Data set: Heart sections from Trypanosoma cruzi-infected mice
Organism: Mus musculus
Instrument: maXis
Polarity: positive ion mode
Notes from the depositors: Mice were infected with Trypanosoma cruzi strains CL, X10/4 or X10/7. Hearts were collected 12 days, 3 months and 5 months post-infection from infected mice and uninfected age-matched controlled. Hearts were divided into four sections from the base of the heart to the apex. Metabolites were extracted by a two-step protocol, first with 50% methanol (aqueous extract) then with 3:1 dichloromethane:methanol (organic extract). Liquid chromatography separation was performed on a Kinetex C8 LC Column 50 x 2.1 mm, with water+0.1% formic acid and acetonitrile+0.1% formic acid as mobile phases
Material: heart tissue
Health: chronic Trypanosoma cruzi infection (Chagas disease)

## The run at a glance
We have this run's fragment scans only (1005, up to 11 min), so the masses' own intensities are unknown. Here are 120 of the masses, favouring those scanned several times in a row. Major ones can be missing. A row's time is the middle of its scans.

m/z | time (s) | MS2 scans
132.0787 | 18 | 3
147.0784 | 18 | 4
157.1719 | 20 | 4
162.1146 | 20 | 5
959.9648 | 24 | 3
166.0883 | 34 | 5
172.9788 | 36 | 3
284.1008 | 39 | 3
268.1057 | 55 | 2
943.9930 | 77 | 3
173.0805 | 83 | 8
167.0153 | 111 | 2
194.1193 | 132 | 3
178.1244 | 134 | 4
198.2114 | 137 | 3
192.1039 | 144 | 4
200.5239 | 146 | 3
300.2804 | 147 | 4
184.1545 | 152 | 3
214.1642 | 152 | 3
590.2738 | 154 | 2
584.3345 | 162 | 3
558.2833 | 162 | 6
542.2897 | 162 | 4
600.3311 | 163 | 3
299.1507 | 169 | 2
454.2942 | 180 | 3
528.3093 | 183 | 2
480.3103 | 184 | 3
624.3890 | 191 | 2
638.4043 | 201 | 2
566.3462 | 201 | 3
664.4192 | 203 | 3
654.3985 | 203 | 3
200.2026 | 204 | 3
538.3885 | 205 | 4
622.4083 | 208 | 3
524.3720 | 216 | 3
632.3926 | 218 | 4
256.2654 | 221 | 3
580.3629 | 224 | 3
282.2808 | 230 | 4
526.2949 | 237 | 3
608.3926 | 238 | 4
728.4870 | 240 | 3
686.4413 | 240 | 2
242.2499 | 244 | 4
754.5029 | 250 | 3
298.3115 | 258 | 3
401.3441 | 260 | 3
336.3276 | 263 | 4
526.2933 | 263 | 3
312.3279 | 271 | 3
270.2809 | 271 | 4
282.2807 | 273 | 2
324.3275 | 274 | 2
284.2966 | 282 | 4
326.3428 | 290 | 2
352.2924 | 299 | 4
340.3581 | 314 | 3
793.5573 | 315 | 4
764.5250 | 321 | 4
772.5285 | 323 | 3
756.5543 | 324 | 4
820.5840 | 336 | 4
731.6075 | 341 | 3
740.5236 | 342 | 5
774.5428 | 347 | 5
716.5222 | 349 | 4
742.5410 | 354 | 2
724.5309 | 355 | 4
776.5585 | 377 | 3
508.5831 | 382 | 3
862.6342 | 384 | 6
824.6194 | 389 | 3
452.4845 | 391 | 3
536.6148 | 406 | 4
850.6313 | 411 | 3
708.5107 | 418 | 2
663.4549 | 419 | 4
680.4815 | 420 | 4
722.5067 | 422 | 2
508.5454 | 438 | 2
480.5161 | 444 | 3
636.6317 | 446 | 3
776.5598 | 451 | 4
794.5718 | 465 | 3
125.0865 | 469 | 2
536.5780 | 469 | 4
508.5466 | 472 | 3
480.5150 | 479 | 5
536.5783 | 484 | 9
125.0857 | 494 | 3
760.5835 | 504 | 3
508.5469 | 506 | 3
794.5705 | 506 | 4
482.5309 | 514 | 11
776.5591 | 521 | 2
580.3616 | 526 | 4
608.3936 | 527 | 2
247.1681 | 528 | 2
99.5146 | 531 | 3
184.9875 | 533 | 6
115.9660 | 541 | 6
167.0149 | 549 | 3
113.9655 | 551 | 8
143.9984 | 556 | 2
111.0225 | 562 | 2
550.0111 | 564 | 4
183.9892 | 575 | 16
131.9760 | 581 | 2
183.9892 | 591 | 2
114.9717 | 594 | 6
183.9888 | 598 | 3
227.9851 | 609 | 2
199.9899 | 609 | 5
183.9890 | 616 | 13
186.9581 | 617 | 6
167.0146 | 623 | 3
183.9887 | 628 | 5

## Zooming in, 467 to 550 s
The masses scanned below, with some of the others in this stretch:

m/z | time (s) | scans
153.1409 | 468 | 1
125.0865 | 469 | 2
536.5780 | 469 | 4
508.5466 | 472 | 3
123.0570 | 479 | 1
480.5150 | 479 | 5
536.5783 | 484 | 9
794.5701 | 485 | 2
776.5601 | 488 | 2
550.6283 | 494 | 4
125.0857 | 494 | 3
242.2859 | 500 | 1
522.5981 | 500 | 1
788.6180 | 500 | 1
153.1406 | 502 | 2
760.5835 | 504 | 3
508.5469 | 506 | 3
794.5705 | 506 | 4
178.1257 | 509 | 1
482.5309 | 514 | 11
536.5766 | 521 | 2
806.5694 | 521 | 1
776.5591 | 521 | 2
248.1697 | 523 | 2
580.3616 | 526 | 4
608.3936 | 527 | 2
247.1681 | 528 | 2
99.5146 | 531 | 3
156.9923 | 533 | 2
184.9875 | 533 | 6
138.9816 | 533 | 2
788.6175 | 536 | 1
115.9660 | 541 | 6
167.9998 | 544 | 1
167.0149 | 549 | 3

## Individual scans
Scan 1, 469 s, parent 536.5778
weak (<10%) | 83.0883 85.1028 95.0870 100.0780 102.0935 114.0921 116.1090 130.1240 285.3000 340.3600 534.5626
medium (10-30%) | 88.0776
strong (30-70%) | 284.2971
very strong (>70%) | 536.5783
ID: [M+H]+ of C36H73NO; a weak lead is N-octadecyloctadecanamide, CCCCCCCCCCCCCCCCCCNC(=O)CCCCCCCCCCCCCCCCC or something close to it. This scan alone may not settle the call. (p = 0.62).
Peaks:
- 284.2971 C18H38NO+
- 340.3600 C22H46NO+ loss of C14H28
- 536.5783 precursor

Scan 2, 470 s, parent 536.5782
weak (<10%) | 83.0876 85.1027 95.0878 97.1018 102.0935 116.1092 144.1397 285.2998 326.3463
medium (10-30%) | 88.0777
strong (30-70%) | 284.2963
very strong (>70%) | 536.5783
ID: [M+H]+ of C36H73NO; a weak lead is N-octadecyloctadecanamide, CCCCCCCCCCCCCCCCCCNC(=O)CCCCCCCCCCCCCCCCC or something close to it. This scan alone may not settle the call. (p = 0.62).
Peaks:
- 284.2963 C18H38NO+
- 536.5783 precursor

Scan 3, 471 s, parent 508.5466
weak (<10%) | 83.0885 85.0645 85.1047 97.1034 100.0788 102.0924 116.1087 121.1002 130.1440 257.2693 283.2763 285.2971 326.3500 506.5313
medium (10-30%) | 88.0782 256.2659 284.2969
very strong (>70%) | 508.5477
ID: [M+H]+ of C34H69NO; a weak lead is N-octadecylhexadecanamide, CCCCCCCCCCCCCCCCCCNC(=O)CCCCCCCCCCCCCCC or something close to it. (p = 0.50). Class: Fatty Acyls.
Peaks:
- 102.0924 C5H12NO+
- 256.2659 C16H34NO+
- 284.2969 C18H38NO+
- 508.5477 precursor

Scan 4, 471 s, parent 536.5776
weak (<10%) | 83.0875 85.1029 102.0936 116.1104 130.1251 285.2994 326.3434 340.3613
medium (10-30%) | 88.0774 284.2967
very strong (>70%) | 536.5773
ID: [M+H]+ of C36H73NO; a weak lead is N-octadecyloctadecanamide, CCCCCCCCCCCCCCCCCCNC(=O)CCCCCCCCCCCCCCCCC or something close to it. This scan alone may not settle the call. (p = 0.62).
Peaks:
- 284.2967 C18H38NO+

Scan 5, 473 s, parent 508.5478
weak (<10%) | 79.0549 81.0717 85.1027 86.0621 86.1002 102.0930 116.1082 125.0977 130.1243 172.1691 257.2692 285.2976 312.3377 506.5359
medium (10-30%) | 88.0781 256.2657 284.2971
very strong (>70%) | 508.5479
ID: Tentative composition C34H70NO+. This scan alone may not settle the call. (p = 0.73).
Candidates for C34H69NO [M+H]+, with the chance of each:
- N-octadecylhexadecanamide, CCCCCCCCCCCCCCCCCCNC(=O)CCCCCCCCCCCCCCC, p=0.24
- N-hexadecyloctadecanamide, CCCCCCCCCCCCCCCCCC(=O)NCCCCCCCCCCCCCCCC, p=0.08
- none of these, p=0.68
Peaks:
- 79.0549 C6H7+
- 85.1027 C6H13+
- 116.1082 C6H14NO+
- 172.1691 C10H22NO+
- 256.2657 C16H34NO+
- 284.2971 C18H38NO+
- 508.5479 precursor

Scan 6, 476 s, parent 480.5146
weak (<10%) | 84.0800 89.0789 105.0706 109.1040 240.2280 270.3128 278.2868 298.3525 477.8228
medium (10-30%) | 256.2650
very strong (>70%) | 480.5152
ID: Tentative composition C32H66NO+.

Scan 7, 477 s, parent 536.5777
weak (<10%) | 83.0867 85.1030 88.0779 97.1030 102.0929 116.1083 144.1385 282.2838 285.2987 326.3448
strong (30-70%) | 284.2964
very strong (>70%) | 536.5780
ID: Tentative composition C36H74NO+. This scan alone may not settle the call. (p = 0.82).
Candidates for C36H73NO [M+H]+, with the chance of each:
- N-octadecyloctadecan-1-imine oxide, CCCCCCCCCCCCCCCCCC=[N+]([O-])CCCCCCCCCCCCCCCCCC, p=0.10
- N-octadecyloctadecanamide, CCCCCCCCCCCCCCCCCCNC(=O)CCCCCCCCCCCCCCCCC, p=0.07
- 16-methyl-N-(16-methylheptadecyl)heptadecanamide, CC(C)CCCCCCCCCCCCCCCNC(=O)CCCCCCCCCCCCCCC(C)C, p=0.03
- none of these, p=0.80
Peaks:
- 83.0867 C6H11+
- 116.1083 C6H14NO+
- 284.2964 C18H38NO+
- 536.5780 precursor

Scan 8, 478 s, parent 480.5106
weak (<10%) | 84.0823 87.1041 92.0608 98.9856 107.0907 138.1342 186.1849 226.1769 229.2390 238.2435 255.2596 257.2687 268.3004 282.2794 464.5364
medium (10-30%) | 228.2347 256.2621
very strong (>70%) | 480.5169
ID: Tentative composition C32H66NO+. This scan alone may not settle the call.

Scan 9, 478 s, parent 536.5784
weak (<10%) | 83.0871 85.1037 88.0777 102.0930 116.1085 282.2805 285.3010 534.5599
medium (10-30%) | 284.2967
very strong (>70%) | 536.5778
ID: [M+H]+ of C36H73NO; a weak lead is N-octadecyloctadecanamide, CCCCCCCCCCCCCCCCCCNC(=O)CCCCCCCCCCCCCCCCC or something close to it. (p = 0.52). Class: Fatty Acyls.
Peaks:
- 116.1085 C6H14NO+
- 284.2967 C18H38NO+
- 536.5778 precursor

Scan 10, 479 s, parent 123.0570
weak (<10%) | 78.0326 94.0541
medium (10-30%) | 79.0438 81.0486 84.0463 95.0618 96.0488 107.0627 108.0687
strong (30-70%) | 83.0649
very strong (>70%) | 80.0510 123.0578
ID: Neutral losses: CO to 95.0618, HNCO to 80.0510. Fragments with one fitting formula: 95.0618 C5H7N2+, 80.0510 C5H6N+. Formula: undetermined. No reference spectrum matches.

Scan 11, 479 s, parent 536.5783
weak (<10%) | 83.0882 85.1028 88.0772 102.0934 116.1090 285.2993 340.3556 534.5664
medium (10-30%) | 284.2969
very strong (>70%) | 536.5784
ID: Tentative composition C36H74NO+. This scan alone may not settle the call. (p = 0.82).
Candidates for C36H73NO [M+H]+, with the chance of each:
- N-octadecyloctadecan-1-imine oxide, CCCCCCCCCCCCCCCCCC=[N+]([O-])CCCCCCCCCCCCCCCCCC, p=0.10
- N-octadecyloctadecanamide, CCCCCCCCCCCCCCCCCCNC(=O)CCCCCCCCCCCCCCCCC, p=0.07
- 16-methyl-N-(16-methylheptadecyl)heptadecanamide, CC(C)CCCCCCCCCCCCCCCNC(=O)CCCCCCCCCCCCCCC(C)C, p=0.03
- none of these, p=0.80
Peaks:
- 284.2969 C18H38NO+
- 536.5784 precursor

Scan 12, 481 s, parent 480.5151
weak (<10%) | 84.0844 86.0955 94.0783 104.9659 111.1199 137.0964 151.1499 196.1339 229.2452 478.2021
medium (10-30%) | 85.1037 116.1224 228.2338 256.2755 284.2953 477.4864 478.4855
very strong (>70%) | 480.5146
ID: Tentative composition C32H66NO+. This scan alone may not settle the call.

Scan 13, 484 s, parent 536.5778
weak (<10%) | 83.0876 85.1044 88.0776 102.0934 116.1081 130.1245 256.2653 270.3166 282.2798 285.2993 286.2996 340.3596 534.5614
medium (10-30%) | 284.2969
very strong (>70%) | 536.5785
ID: Tentative composition C36H74NO+. This scan alone may not settle the call. (p = 0.72).
Candidates for C36H73NO [M+H]+, with the chance of each:
- N-octadecyloctadecanamide, CCCCCCCCCCCCCCCCCCNC(=O)CCCCCCCCCCCCCCCCC, p=0.27
- 16-methyl-N-(16-methylheptadecyl)heptadecanamide, CC(C)CCCCCCCCCCCCCCCNC(=O)CCCCCCCCCCCCCCC(C)C, p=0.03
- none of these, p=0.70
Peaks:
- 116.1081 C6H14NO+
- 282.2798 C18H36NO+
- 284.2969 C18H38NO+
- 340.3596 C22H46NO+ loss of C14H28
- 536.5785 precursor

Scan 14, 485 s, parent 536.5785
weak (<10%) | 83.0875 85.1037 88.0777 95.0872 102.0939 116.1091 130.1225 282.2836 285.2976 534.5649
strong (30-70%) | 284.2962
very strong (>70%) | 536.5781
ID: Tentative composition C36H74NO+. This scan alone may not settle the call. (p = 0.70).
Candidates for C36H73NO [M+H]+, with the chance of each:
- N-octadecyloctadecanamide, CCCCCCCCCCCCCCCCCCNC(=O)CCCCCCCCCCCCCCCCC, p=0.27
- 16-methyl-N-(16-methylheptadecyl)heptadecanamide, CC(C)CCCCCCCCCCCCCCCNC(=O)CCCCCCCCCCCCCCC(C)C, p=0.03
- none of these, p=0.70
Peaks:
- 130.1225 C7H16NO+
- 284.2962 C18H38NO+
- 536.5781 precursor

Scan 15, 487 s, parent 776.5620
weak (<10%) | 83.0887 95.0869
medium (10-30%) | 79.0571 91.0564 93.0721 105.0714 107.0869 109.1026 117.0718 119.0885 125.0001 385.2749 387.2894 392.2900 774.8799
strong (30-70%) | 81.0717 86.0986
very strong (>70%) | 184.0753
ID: Ion formula C45H79NO7P+; adduct and structure open. (p = 0.97). Class: Glycerophospholipids. This scan alone may not settle the call.
Peaks:
- 95.0869 C7H11+
- 105.0714 C8H9+
- 107.0869 C8H11+
- 109.1026 C8H13+
- 184.0753 C12H10NO+
- 387.2894 C25H39O3+
- 392.2900 C20H43NO4P+

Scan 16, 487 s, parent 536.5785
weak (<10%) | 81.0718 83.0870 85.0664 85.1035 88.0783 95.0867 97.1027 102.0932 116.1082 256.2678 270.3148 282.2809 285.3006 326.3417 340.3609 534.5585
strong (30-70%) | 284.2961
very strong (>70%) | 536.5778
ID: [M+H]+ of C36H73NO; a weak lead is N-octadecyloctadecanamide, CCCCCCCCCCCCCCCCCCNC(=O)CCCCCCCCCCCCCCCCC or something close to it. (p = 0.51). Class: Fatty Acyls.
Peaks:
- 83.0870 C6H11+
- 116.1082 C6H14NO+
- 270.3148 C18H40N+
- 282.2809 C18H36NO+
- 284.2961 C18H38NO+
- 536.5778 precursor

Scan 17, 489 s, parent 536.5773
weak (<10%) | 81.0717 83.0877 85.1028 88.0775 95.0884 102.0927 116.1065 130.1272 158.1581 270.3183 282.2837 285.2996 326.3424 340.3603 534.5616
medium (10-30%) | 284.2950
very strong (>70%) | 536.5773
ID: Tentative composition C36H74NO+. This scan alone may not settle the call. (p = 0.72).
Candidates for C36H73NO [M+H]+, with the chance of each:
- N-octadecyloctadecanamide, CCCCCCCCCCCCCCCCCCNC(=O)CCCCCCCCCCCCCCCCC, p=0.27
- 16-methyl-N-(16-methylheptadecyl)heptadecanamide, CC(C)CCCCCCCCCCCCCCCNC(=O)CCCCCCCCCCCCCCC(C)C, p=0.03
- none of these, p=0.70
Peaks:
- 102.0927 C5H12NO+
- 116.1065 C6H14NO+
- 284.2950 C18H38NO+
- 536.5773 precursor

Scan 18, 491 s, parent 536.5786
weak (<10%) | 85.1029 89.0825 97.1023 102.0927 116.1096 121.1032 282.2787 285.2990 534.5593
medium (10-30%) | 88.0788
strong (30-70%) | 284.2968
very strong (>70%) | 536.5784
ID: [M+H]+ of C36H73NO; a weak lead is N-octadecyloctadecanamide, CCCCCCCCCCCCCCCCCCNC(=O)CCCCCCCCCCCCCCCCC or something close to it. (p = 0.51). Class: Fatty Acyls.
Peaks:
- 102.0927 C5H12NO+
- 282.2787 C18H36NO+
- 284.2968 C18H38NO+
- 536.5784 precursor

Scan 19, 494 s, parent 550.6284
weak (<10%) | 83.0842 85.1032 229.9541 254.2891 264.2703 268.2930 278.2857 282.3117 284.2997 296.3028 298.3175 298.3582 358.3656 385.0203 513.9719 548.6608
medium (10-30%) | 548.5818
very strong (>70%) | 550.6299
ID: Tentative composition C38H80N+.

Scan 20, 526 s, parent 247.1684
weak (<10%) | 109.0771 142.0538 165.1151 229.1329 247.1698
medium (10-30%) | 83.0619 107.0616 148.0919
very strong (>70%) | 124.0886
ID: Tentative composition C12H19N6+. Much of the strong signal is not assigned to this ion.

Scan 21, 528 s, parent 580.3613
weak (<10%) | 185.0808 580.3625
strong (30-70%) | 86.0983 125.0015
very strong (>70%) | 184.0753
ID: C28H55NO9P+; most likely C28H54NO9P as [M+H]+. No structure assigned. (p = 0.93). Class: Glycerophospholipids.
Peaks:
- 184.0753 C12H10NO+
- 580.3625 precursor

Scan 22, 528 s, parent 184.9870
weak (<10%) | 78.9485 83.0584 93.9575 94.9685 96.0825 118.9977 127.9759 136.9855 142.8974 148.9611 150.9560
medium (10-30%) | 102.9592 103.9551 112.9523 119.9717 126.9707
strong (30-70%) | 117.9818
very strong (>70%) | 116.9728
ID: Likely inorganic or metal-containing ion. (p = 0.80)

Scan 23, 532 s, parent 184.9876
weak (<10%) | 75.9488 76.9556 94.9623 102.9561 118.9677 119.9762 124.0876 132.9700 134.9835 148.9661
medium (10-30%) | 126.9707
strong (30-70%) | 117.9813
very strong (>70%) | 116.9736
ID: Likely inorganic or metal-containing ion. (p = 0.80)

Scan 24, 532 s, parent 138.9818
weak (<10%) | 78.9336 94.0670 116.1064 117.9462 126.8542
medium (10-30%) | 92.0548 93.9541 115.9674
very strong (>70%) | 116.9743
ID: Likely inorganic or metal-containing ion. (p = 0.80)

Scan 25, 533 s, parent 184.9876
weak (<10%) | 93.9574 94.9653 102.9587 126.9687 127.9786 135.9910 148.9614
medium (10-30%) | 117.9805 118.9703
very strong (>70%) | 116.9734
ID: Likely inorganic or metal-containing ion. (p = 0.80)

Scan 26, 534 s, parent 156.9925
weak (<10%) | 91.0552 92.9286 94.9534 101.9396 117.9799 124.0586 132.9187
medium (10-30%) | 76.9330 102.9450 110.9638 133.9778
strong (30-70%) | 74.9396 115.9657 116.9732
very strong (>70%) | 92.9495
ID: Likely inorganic or metal-containing ion. (p = 0.80)

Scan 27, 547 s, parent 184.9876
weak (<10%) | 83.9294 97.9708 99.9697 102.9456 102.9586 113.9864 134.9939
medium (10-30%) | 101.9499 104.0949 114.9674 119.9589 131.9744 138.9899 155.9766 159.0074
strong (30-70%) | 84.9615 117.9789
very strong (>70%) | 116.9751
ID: Likely inorganic or metal-containing ion. This scan alone may not settle the call. (p = 0.77)

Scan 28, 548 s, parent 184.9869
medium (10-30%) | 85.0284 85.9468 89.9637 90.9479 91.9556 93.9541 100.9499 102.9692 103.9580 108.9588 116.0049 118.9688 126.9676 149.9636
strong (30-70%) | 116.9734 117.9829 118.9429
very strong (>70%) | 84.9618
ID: Likely inorganic or metal-containing ion. This scan alone may not settle the call. (p = 0.76)

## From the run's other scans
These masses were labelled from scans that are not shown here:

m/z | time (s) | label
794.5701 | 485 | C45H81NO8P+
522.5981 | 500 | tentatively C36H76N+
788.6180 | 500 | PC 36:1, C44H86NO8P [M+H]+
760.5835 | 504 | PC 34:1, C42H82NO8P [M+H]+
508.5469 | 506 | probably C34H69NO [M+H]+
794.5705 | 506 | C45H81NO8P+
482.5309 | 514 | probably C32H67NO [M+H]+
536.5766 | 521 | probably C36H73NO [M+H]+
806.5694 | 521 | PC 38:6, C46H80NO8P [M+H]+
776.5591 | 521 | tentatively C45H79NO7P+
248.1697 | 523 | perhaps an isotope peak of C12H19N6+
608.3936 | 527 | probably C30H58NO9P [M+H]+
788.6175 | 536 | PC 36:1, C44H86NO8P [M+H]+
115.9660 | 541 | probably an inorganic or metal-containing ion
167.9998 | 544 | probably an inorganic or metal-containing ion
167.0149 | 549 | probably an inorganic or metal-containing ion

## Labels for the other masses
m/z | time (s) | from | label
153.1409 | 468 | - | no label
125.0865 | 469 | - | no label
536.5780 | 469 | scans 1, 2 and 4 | tentatively N-octadecyloctadecanamide or an isomer, C36H73NO [M+H]+, usually a lab contaminant
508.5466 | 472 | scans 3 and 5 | tentatively N-octadecylhexadecanamide or an isomer, C34H69NO [M+H]+
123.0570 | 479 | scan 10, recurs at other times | no label (perhaps background, or a peak's tail)
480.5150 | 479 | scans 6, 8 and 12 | tentatively C32H66NO+
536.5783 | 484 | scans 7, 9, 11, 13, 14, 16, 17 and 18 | tentatively N-octadecyloctadecanamide or an isomer, C36H73NO [M+H]+, usually a lab contaminant
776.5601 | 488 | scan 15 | probably C45H79NO7P+
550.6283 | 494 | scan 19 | tentatively C38H80N+
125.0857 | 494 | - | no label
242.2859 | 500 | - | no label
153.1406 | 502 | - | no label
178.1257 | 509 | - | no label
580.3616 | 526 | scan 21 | probably C28H54NO9P [M+H]+
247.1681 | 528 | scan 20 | tentatively C12H19N6+ (the spectrum may be mixed)
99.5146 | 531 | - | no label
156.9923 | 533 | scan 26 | probably an inorganic or metal-containing ion
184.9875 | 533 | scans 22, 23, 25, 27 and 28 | probably an inorganic or metal-containing ion
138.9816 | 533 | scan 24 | probably an inorganic or metal-containing ion